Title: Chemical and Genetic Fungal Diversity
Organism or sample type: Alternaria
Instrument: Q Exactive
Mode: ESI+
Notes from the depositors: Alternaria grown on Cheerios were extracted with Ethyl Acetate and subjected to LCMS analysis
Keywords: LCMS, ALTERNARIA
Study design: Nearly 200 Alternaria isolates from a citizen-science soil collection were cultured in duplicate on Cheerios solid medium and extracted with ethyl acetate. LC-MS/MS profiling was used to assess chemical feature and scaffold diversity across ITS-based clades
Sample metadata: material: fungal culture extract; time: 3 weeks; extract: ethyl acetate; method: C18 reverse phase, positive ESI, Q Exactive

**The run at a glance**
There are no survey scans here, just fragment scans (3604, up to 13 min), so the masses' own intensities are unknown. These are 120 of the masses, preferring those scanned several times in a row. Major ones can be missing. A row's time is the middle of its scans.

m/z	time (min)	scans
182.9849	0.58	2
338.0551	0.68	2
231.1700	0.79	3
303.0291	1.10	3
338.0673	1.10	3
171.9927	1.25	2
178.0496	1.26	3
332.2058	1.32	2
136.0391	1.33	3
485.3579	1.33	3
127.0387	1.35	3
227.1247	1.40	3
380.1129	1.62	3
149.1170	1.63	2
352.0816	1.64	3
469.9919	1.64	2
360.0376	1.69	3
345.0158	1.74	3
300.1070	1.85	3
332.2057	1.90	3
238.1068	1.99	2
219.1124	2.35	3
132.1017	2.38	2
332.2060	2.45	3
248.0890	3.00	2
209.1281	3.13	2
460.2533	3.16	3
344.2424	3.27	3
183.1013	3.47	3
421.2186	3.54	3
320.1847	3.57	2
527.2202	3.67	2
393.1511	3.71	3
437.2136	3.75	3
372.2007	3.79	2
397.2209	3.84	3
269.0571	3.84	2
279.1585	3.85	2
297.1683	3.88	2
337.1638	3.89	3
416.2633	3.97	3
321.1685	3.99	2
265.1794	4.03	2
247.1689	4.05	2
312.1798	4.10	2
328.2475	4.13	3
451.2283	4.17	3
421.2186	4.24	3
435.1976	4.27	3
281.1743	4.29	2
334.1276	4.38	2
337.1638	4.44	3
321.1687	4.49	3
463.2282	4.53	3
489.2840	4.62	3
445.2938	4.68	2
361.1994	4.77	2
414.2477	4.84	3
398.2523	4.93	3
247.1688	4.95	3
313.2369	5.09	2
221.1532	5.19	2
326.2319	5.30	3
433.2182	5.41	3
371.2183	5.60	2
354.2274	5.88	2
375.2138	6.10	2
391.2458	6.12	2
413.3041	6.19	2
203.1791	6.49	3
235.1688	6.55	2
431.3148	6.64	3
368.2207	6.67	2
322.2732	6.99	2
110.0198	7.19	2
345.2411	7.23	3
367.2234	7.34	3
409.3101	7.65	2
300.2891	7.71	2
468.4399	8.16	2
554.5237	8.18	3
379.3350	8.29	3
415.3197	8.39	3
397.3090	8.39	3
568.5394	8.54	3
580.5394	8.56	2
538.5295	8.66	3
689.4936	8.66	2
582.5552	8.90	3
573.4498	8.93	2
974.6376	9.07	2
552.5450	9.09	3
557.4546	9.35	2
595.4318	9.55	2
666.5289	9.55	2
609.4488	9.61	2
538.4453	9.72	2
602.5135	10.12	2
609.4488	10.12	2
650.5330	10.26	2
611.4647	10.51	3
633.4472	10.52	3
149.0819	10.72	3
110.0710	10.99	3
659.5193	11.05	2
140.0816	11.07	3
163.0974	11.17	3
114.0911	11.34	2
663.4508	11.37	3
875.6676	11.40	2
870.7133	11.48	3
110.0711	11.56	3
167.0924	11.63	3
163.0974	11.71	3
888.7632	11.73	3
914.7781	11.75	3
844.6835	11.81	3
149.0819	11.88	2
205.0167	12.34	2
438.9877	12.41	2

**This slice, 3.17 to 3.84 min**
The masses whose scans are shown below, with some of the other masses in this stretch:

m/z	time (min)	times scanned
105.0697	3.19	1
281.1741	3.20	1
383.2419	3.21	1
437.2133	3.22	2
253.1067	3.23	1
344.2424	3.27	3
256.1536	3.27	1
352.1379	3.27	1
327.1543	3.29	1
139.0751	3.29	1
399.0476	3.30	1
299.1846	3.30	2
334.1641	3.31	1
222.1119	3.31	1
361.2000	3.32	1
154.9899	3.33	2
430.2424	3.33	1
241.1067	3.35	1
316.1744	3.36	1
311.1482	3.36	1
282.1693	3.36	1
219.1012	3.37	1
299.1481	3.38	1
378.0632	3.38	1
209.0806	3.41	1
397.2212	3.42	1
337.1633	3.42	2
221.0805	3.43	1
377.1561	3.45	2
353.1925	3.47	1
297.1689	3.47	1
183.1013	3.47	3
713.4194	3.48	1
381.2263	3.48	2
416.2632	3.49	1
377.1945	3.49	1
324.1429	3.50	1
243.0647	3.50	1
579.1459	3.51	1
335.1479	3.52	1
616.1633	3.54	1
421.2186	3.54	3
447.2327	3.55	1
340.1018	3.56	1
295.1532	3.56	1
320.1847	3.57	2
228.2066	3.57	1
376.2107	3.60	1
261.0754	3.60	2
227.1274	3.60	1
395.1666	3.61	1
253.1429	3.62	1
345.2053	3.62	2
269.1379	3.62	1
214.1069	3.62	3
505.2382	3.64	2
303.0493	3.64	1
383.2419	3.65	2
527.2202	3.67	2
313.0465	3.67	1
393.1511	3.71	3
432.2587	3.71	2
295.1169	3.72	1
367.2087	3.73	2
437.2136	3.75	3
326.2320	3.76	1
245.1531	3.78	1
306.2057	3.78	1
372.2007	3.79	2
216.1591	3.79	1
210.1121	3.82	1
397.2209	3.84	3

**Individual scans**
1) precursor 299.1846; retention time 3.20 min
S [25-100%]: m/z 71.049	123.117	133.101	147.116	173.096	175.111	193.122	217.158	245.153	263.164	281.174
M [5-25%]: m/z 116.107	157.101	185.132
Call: The ion is C16H27O5+.
Fragment ions:
m/z 281.174 C16H25O4+ (H2O lost)
m/z 263.164 C16H23O3+ (2 H2O lost)
m/z 245.153 C16H21O2+ (3 H2O lost)
m/z 217.158 C15H21O+
m/z 193.122 C12H17O2+ (C4H10O3 lost)
m/z 185.132 C14H17+
m/z 157.101 C12H13+
m/z 123.117 C9H15+ (C7H12O5 lost)
m/z 71.049 C4H7O+

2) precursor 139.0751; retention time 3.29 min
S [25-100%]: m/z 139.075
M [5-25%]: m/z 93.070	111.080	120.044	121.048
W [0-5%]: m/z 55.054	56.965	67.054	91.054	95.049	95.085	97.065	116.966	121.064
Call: The ion is C8H11O2+.
Fragment ions:
m/z 139.075 precursor
m/z 121.064 C8H9O+ (H2O lost)
m/z 111.080 C7H11O+ (CO lost)
m/z 97.065 C6H9O+ (C2H2O lost)
m/z 95.085 C7H11+ (CO2 lost)
m/z 95.049 C6H7O+ (C2H4O lost)
m/z 93.070 C7H9+ (CH2O2 lost)
m/z 91.054 C7H7+ (CH4O2 lost)
m/z 67.054 C5H7+ (C3H4O2 lost)
m/z 55.054 C4H7+ (C4H4O2 lost)

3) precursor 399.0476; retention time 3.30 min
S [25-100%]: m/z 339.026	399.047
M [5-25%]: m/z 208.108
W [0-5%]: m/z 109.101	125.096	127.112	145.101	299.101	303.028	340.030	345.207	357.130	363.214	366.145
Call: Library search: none. Candidate ion formulas, none certain: C15H20BrN4O2S+, score 0.17. Mass differences fit C2H4O2 to 339.026. By mass alone: 127.112 C8H15O+.

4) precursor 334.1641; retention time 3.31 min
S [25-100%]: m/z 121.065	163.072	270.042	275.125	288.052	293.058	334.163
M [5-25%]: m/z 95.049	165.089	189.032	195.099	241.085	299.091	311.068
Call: Tentative composition C18H24NO5+. A better scan would help confirm this.

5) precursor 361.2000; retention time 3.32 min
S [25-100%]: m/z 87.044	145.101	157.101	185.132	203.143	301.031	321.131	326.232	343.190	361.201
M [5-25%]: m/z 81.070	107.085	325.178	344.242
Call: The ion is C21H29O5+.
Fragment ions:
m/z 361.201 precursor
m/z 343.190 C21H27O4+ (H2O lost)
m/z 325.178 C21H25O3+ (2 H2O lost)
m/z 203.143 C14H19O+ (C7H10O4 lost)
m/z 185.132 C14H17+ (C7H12O5 lost)
m/z 157.101 C12H13+
m/z 145.101 C11H13+
m/z 107.085 C8H11+
m/z 87.044 C4H7O2+
m/z 81.070 C6H9+

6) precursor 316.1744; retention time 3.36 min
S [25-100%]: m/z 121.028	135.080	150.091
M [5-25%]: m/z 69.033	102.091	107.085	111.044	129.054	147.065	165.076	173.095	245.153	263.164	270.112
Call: Tentative composition C15H26NO6+.
Fragment ions:
m/z 173.095 C12H13O+
m/z 165.076 C6H13O5+ (C9H13NO lost)
m/z 150.091 C9H12NO+ (C6H14O5 lost)
m/z 147.065 C6H11O4+ (C9H15NO2 lost)
m/z 135.080 C9H11O+ (C6H15NO5 lost)
m/z 129.054 C6H9O3+ (C9H17NO3 lost)
m/z 121.028 C7H5O2+
m/z 111.044 C6H7O2+
m/z 107.085 C8H11+
m/z 102.091 C5H12NO+
m/z 69.033 C4H5O+

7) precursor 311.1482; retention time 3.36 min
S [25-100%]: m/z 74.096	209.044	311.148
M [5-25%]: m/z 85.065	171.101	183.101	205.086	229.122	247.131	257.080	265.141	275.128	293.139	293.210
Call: The ion is C16H23O6+. Much of the strong signal is not assigned to this ion.

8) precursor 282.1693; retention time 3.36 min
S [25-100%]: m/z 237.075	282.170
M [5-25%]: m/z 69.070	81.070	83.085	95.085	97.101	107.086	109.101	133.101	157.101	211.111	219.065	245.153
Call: Likely formula C15H20O4 ([M+NH4]+, ion C15H24NO4+).
Fragment ions:
m/z 282.170 precursor
m/z 211.111 C15H15O+
m/z 157.101 C12H13+
m/z 109.101 C8H13+ (C7H11NO4 lost)
m/z 107.086 C8H11+ (C7H13NO4 lost)
m/z 97.101 C7H13+ (C8H11NO4 lost)
m/z 95.085 C7H11+ (C8H13NO4 lost)
m/z 83.085 C6H11+ (C9H13NO4 lost)
m/z 81.070 C6H9+
m/z 69.070 C5H9+

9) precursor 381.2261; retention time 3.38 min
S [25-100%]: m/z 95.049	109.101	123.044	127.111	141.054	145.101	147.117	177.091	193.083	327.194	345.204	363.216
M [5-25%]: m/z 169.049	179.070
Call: Tentative composition C21H33O6+.
Fragment ions:
m/z 363.216 C21H31O5+ (H2O lost)
m/z 345.204 C21H29O4+ (2 H2O lost)
m/z 327.194 C21H27O3+ (3 H2O lost)
m/z 179.070 C10H11O3+
m/z 177.091 C11H13O2+
m/z 169.049 C8H9O4+
m/z 145.101 C11H13+
m/z 141.054 C7H9O3+
m/z 127.111 C8H15O+
m/z 123.044 C7H7O2+
m/z 109.101 C8H13+
m/z 95.049 C6H7O+

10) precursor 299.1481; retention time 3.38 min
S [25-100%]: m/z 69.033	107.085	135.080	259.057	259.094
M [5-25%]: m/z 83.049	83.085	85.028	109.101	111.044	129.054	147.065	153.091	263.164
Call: Tentative composition C15H23O6+. Much of the strong signal is not assigned to this ion.

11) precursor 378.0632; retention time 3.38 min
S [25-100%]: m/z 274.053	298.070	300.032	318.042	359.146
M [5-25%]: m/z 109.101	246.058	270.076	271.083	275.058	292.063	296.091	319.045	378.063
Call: Tentative composition C17H16NO7S+.
Fragment ions:
m/z 378.063 precursor
m/z 318.042 C15H12NO5S+ (C2H4O2 lost)
m/z 300.032 C15H10NO4S+ (C2H6O3 lost)
m/z 298.070 C16H12NO5+ (CH4O2S lost)
m/z 296.091 C17H14NO4+ (H2O3S lost)
m/z 292.063 C14H14NO4S+ (C3H2O3 lost)
m/z 274.053 C14H12NO3S+ (C3H4O4 lost)
m/z 271.083 C15H13NO4+•
m/z 270.076 C15H12NO4+ (C2H4O3S lost)
m/z 246.058 C13H12NO2S+ (C4H4O5 lost)

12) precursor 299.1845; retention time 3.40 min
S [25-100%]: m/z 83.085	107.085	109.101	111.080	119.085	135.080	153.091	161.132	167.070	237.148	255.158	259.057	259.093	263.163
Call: The ion is C16H27O5+.
Fragment ions:
m/z 263.163 C16H23O3+ (2 H2O lost)
m/z 255.158 C14H23O4+ (C2H4O lost)
m/z 237.148 C14H21O3+ (C2H6O2 lost)
m/z 167.070 C9H11O3+ (C7H16O2 lost)
m/z 161.132 C12H17+ (C4H10O5 lost)
m/z 153.091 C9H13O2+ (C7H14O3 lost)
m/z 135.080 C9H11O+ (C7H16O4 lost)
m/z 119.085 C9H11+ (C7H16O5 lost)
m/z 111.080 C7H11O+ (C9H16O4 lost)
m/z 109.101 C8H13+ (C8H14O5 lost)
m/z 107.085 C8H11+ (C8H16O5 lost)
m/z 83.085 C6H11+
Candidates for C16H26O5 [M+H]+, with the chance of each:
Artemether, COC1OC2OC3(C)CCC4C(C)CCC(C1C)C24OO3: 0.06
CCC(C)C1OC2(C=CC1C)CC(O)CC(CC(=O)O)O2: 0.04
not listed: 0.90

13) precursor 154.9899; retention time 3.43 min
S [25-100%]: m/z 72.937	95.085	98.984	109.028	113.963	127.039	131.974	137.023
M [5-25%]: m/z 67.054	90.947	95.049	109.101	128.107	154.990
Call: Probably not a sample metabolite as such: iron adduct ion, FeC4H7N2O+.

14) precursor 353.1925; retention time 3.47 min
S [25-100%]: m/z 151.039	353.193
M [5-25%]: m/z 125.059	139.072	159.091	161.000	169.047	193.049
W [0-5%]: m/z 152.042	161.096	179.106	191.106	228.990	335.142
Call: Tentative composition C17H30NaO6+. This ion alone may not settle the call.
Fragment ions:
m/z 353.193 precursor
m/z 191.106 C12H15O2+
m/z 179.106 C11H15O2+
m/z 169.047 C6H10NaO4+ (C11H20O2 lost)
m/z 161.096 C11H13O+
m/z 151.039 C8H7O3+
m/z 139.072 C6H12NaO2+
m/z 125.059 C7H9O2+

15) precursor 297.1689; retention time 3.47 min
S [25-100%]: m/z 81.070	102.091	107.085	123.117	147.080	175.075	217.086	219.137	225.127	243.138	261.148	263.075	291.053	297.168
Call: Likely formula C16H24O5 ([M+H]+, ion C16H25O5+).
Fragment ions:
m/z 297.168 precursor
m/z 261.148 C16H21O3+ (2 H2O lost)
m/z 243.138 C16H19O2+ (3 H2O lost)
m/z 225.127 C16H17O+
m/z 219.137 C14H19O2+ (C2H6O3 lost)
m/z 217.086 C13H13O3+
m/z 147.080 C10H11O+ (C6H14O4 lost)
m/z 123.117 C9H15+ (C7H10O5 lost)
m/z 107.085 C8H11+ (C8H14O5 lost)
m/z 81.070 C6H9+

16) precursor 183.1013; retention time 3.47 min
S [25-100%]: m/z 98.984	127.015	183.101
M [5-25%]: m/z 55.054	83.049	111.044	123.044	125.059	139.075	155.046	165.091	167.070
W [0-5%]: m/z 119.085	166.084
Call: The ion is C10H15O3+.

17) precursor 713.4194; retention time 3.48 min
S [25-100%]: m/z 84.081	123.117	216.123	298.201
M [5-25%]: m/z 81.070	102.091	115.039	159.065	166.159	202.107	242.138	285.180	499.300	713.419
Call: Tentative composition C36H61N2O12+.
Fragment ions:
m/z 713.419 precursor
m/z 499.300 C25H43N2O8+
m/z 298.201 C16H28NO4+
m/z 285.180 C14H25N2O4+
m/z 242.138 C12H20NO4+
m/z 216.123 C10H18NO4+
m/z 202.107 C9H16NO4+
m/z 166.159 C11H20N+
m/z 159.065 C7H11O4+
m/z 123.117 C9H15+
m/z 115.039 C5H7O3+
m/z 102.091 C5H12NO+
m/z 84.081 C5H10N+
m/z 81.070 C6H9+

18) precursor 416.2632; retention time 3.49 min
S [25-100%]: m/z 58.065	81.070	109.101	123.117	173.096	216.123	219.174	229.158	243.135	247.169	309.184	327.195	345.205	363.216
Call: Tentative composition C21H38NO7+.
Fragment ions:
m/z 363.216 C21H31O5+ (2 H2O + NH3 lost)
m/z 345.205 C21H29O4+
m/z 327.195 C21H27O3+
m/z 219.174 C15H23O+ (C6H15NO6 lost)
m/z 216.123 C10H18NO4+
m/z 173.096 C12H13O+
m/z 123.117 C9H15+
m/z 109.101 C8H13+
m/z 81.070 C6H9+

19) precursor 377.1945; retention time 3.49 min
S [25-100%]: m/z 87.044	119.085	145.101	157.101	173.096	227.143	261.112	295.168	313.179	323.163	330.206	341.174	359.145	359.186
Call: Likely formula C21H28O6 ([M+H]+, ion C21H29O6+).
Fragment ions:
m/z 359.186 C21H27O5+ (H2O lost)
m/z 341.174 C21H25O4+ (2 H2O lost)
m/z 323.163 C21H23O3+ (3 H2O lost)
m/z 313.179 C20H25O3+ (CH2O2 + H2O lost)
m/z 295.168 C20H23O2+
m/z 261.112 C15H17O4+ (C6H12O2 lost)
m/z 227.143 C16H19O+ (C5H10O5 lost)
m/z 173.096 C12H13O+
m/z 157.101 C12H13+
m/z 145.101 C11H13+
m/z 119.085 C9H11+
m/z 87.044 C4H7O2+
Candidates for C21H28O6 [M+H]+, with the chance of each:
CC12OC=C3CCC4C(C(=O)OC(CO1)C32)C(O)C=C1CC(O)CCC14C: 0.11
CC12CCC(O)CC1=CCC1C(=O)OC3COC4(C)OC=C(CCC12)C34O: 0.06
not listed: 0.83

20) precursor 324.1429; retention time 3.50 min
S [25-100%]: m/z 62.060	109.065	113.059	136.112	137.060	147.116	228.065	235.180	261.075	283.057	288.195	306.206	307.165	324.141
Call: Tentative composition C16H22NO6+. A better scan would help confirm this.
Fragment ions:
m/z 324.141 precursor
m/z 261.075 C14H13O5+
m/z 228.065 C13H10NO3+
m/z 137.060 C8H9O2+ (C8H13NO4 lost)
m/z 113.059 C6H9O2+
m/z 109.065 C7H9O+

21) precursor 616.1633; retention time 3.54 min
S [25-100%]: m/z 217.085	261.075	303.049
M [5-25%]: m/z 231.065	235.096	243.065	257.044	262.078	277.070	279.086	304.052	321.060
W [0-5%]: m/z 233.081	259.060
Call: Likely formula C29H26O14 ([M+NH4]+, ion C29H30NO14+). A better scan would help confirm this.
Fragment ions:
m/z 321.060 C15H13O8+
m/z 303.049 C15H11O7+
m/z 279.086 C14H15O6+
m/z 277.070 C14H13O6+
m/z 261.075 C14H13O5+
m/z 257.044 C14H9O5+
m/z 243.065 C14H11O4+
m/z 235.096 C13H15O4+
m/z 231.065 C13H11O4+
m/z 217.085 C13H13O3+

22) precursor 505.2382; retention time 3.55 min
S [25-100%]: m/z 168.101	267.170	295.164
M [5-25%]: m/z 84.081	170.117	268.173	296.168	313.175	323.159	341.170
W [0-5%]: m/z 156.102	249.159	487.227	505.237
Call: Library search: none. Candidate ion formulas, none certain: C23H41N2O6S2+, score 0.18. By mass alone: 170.117 C9H16NO2+, 84.081 C5H10N+.

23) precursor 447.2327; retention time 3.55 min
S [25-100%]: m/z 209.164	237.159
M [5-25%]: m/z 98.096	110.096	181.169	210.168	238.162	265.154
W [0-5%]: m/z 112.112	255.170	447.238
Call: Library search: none. Candidate ion formulas, none certain: C20H35N2O9+, score 0.68. Assuming C20H35N2O9+: assigned product ions: 265.154 C14H21N2O3+, 255.170 C13H23N2O3+, 237.159 C13H21N2O2+, 209.164 C12H21N2O+, 181.169 C11H21N2+, 112.112 C7H14N+, 110.096 C7H12N+, 98.096 C6H12N+.

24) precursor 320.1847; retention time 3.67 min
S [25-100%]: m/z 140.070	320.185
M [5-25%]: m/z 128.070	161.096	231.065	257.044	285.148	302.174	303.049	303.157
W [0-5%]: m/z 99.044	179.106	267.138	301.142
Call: The ion is C18H26NO4+.
Fragment ions:
m/z 320.185 precursor
m/z 302.174 C18H24NO3+ (H2O lost)
m/z 285.148 C18H21O3+ (H2O + NH3 lost)
m/z 267.138 C18H19O2+ (2 H2O + NH3 lost)
m/z 179.106 C11H15O2+ (C7H11NO2 lost)
m/z 161.096 C11H13O+ (C7H13NO3 lost)
m/z 140.070 C7H10NO2+ (C11H16O2 lost)
m/z 128.070 C6H10NO2+ (C12H16O2 lost)
m/z 99.044 C5H7O2+

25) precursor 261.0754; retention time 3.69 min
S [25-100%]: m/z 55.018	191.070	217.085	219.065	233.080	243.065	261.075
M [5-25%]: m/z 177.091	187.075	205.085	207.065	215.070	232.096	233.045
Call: Likely formula C14H12O5 ([M+H]+, ion C14H13O5+).
Fragment ions:
m/z 261.075 precursor
m/z 243.065 C14H11O4+ (H2O lost)
m/z 233.080 C13H13O4+ (CO lost)
m/z 233.045 C12H9O5+ (C2H4 lost)
m/z 219.065 C12H11O4+ (C2H2O lost)
m/z 217.085 C13H13O3+ (CO2 lost)
m/z 215.070 C13H11O3+ (CH2O2 lost)
m/z 207.065 C11H11O4+ (C3H2O lost)
m/z 205.085 C12H13O3+ (C2O2 lost)
m/z 191.070 C11H11O3+ (C3H2O2 lost)
m/z 187.075 C12H11O2+ (C2H2O3 lost)
m/z 177.091 C11H13O2+ (C3O3 lost)
m/z 55.018 C3H3O+
Candidates, with the chance of each:
1-deoxyrubralactone, COc1cc(O)c2c(=O)oc3c(c2c1)C(C)CC3=O as [M+H]+: 0.17
Alternarienonic acid, COc1cc(O)c(C(=O)O)c(C2=C(C)CC(O)C2=O)c1 as [M+H-H2O]+: 0.07
not listed: 0.76

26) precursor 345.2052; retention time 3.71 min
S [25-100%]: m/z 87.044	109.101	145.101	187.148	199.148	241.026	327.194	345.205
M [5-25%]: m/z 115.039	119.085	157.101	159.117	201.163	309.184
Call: The ion is C21H29O4+.
Fragment ions:
m/z 345.205 precursor
m/z 327.194 C21H27O3+ (H2O lost)
m/z 309.184 C21H25O2+ (2 H2O lost)
m/z 201.163 C15H21+ (C6H8O4 lost)
m/z 199.148 C15H19+ (C6H10O4 lost)
m/z 187.148 C14H19+ (C7H10O4 lost)
m/z 159.117 C12H15+ (C9H14O4 lost)
m/z 157.101 C12H13+ (C9H16O4 lost)
m/z 145.101 C11H13+
m/z 119.085 C9H11+
m/z 115.039 C5H7O3+
m/z 109.101 C8H13+
m/z 87.044 C4H7O2+

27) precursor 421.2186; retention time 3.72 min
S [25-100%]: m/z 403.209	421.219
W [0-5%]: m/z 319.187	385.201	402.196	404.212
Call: Likely formula C21H34O7 ([M+Na]+, ion C21H34NaO7+).
Fragment ions:
m/z 421.219 precursor
m/z 403.209 C21H32NaO6+ (H2O lost)
m/z 319.187 C17H28NaO4+ (C4H6O3 lost)

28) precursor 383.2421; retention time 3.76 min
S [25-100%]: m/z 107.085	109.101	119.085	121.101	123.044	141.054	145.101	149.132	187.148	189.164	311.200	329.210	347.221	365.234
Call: The ion is C21H35O6+.
Fragment ions:
m/z 347.221 C21H31O4+ (2 H2O lost)
m/z 329.210 C21H29O3+ (3 H2O lost)
m/z 311.200 C21H27O2+
m/z 189.164 C14H21+ (C7H14O6 lost)
m/z 187.148 C14H19+ (C7H16O6 lost)
m/z 149.132 C11H17+
m/z 145.101 C11H13+
m/z 141.054 C7H9O3+
m/z 123.044 C7H7O2+
m/z 119.085 C9H11+
m/z 109.101 C8H13+
m/z 107.085 C8H11+

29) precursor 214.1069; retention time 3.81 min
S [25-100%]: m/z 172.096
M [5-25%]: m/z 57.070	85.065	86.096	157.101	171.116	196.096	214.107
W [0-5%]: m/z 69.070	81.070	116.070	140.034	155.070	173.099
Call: The ion is C10H16NO4+.
Fragment ions:
m/z 214.107 precursor
m/z 196.096 C10H14NO3+ (H2O lost)
m/z 172.096 C8H14NO3+ (C2H2O lost)
m/z 155.070 C8H11O3+ (C2H5NO lost)
m/z 140.034 C6H6NO3+ (C4H10O lost)
m/z 116.070 C5H10NO2+ (C5H6O2 lost)
m/z 86.096 C5H12N+ (C5H4O4 lost)
m/z 85.065 C5H9O+ (C5H7NO3 lost)
m/z 81.070 C6H9+ (C4H7NO4 lost)
m/z 57.070 C4H9+ (C6H7NO4 lost)

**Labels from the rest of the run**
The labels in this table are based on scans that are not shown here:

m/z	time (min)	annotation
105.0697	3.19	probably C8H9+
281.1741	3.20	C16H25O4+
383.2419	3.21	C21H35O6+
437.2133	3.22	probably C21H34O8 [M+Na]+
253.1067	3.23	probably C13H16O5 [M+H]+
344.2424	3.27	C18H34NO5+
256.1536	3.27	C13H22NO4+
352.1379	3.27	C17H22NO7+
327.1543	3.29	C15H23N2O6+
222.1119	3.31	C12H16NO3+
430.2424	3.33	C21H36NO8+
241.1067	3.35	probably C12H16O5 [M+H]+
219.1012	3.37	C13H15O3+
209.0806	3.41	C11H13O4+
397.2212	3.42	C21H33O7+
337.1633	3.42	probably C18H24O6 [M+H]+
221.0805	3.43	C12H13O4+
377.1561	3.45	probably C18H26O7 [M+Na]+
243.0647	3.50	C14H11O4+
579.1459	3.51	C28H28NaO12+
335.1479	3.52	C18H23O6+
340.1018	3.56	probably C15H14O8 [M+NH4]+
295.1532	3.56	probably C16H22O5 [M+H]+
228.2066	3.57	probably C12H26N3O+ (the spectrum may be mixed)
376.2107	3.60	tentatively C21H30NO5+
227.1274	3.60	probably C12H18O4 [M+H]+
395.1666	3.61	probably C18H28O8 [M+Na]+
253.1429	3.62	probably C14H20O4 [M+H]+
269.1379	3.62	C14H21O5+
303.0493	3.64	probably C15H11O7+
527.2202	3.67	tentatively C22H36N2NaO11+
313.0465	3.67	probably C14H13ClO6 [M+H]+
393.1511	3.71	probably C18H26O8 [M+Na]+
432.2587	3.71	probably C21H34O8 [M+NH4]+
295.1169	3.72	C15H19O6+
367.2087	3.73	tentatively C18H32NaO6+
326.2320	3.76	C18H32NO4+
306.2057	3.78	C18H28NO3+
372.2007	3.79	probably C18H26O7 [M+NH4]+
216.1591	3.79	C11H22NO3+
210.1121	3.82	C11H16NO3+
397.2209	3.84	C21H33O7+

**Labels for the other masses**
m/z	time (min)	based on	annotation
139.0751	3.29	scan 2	C8H11O2+
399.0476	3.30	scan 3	no label
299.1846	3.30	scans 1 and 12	C16H27O5+
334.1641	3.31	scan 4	tentatively C18H24NO5+
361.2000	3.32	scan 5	C21H29O5+
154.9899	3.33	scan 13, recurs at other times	probably an iron adduct ion (perhaps background, or a peak's tail)
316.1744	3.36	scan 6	tentatively C15H26NO6+
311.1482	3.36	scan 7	probably C16H23O6+ (the spectrum may be mixed)
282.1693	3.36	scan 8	probably C15H20O4 [M+NH4]+
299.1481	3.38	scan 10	tentatively C15H23O6+ (the spectrum may be mixed)
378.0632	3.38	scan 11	tentatively C17H16NO7S+
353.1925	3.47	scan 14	tentatively C17H30NaO6+
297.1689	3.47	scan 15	probably C16H24O5 [M+H]+
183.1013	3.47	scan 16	probably C10H15O3+
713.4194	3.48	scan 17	tentatively C36H61N2O12+
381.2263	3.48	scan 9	tentatively C21H33O6+
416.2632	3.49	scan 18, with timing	probably [M+NH4]+ of the molecule that gives 421.2186 (C21H34O7)
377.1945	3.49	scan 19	probably C21H28O6 [M+H]+
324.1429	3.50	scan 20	tentatively C16H22NO6+
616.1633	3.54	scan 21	probably C29H26O14 [M+NH4]+
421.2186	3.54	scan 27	probably C21H34O7 [M+Na]+
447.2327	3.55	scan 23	no label
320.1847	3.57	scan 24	C18H26NO4+
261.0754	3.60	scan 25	probably C14H12O5 [M+H]+
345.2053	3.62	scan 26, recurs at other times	C21H29O4+ (perhaps background, or a peak's tail)
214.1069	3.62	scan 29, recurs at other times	C10H16NO4+ (perhaps background, or a peak's tail)
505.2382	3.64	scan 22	no label
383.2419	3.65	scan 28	C21H35O6+
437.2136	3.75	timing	probably [M+Na]+ of the molecule that gives 432.2587 (C21H34O8)
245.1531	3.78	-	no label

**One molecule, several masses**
- At 3.54 min, 2 masses probably come from one molecule, C21H34O7: 421.2186 [M+Na]+ and 416.2632 [M+NH4]+.
- At 3.71 min, 2 masses probably come from one molecule, C21H34O8: 432.2587 [M+NH4]+ and 437.2136 [M+Na]+.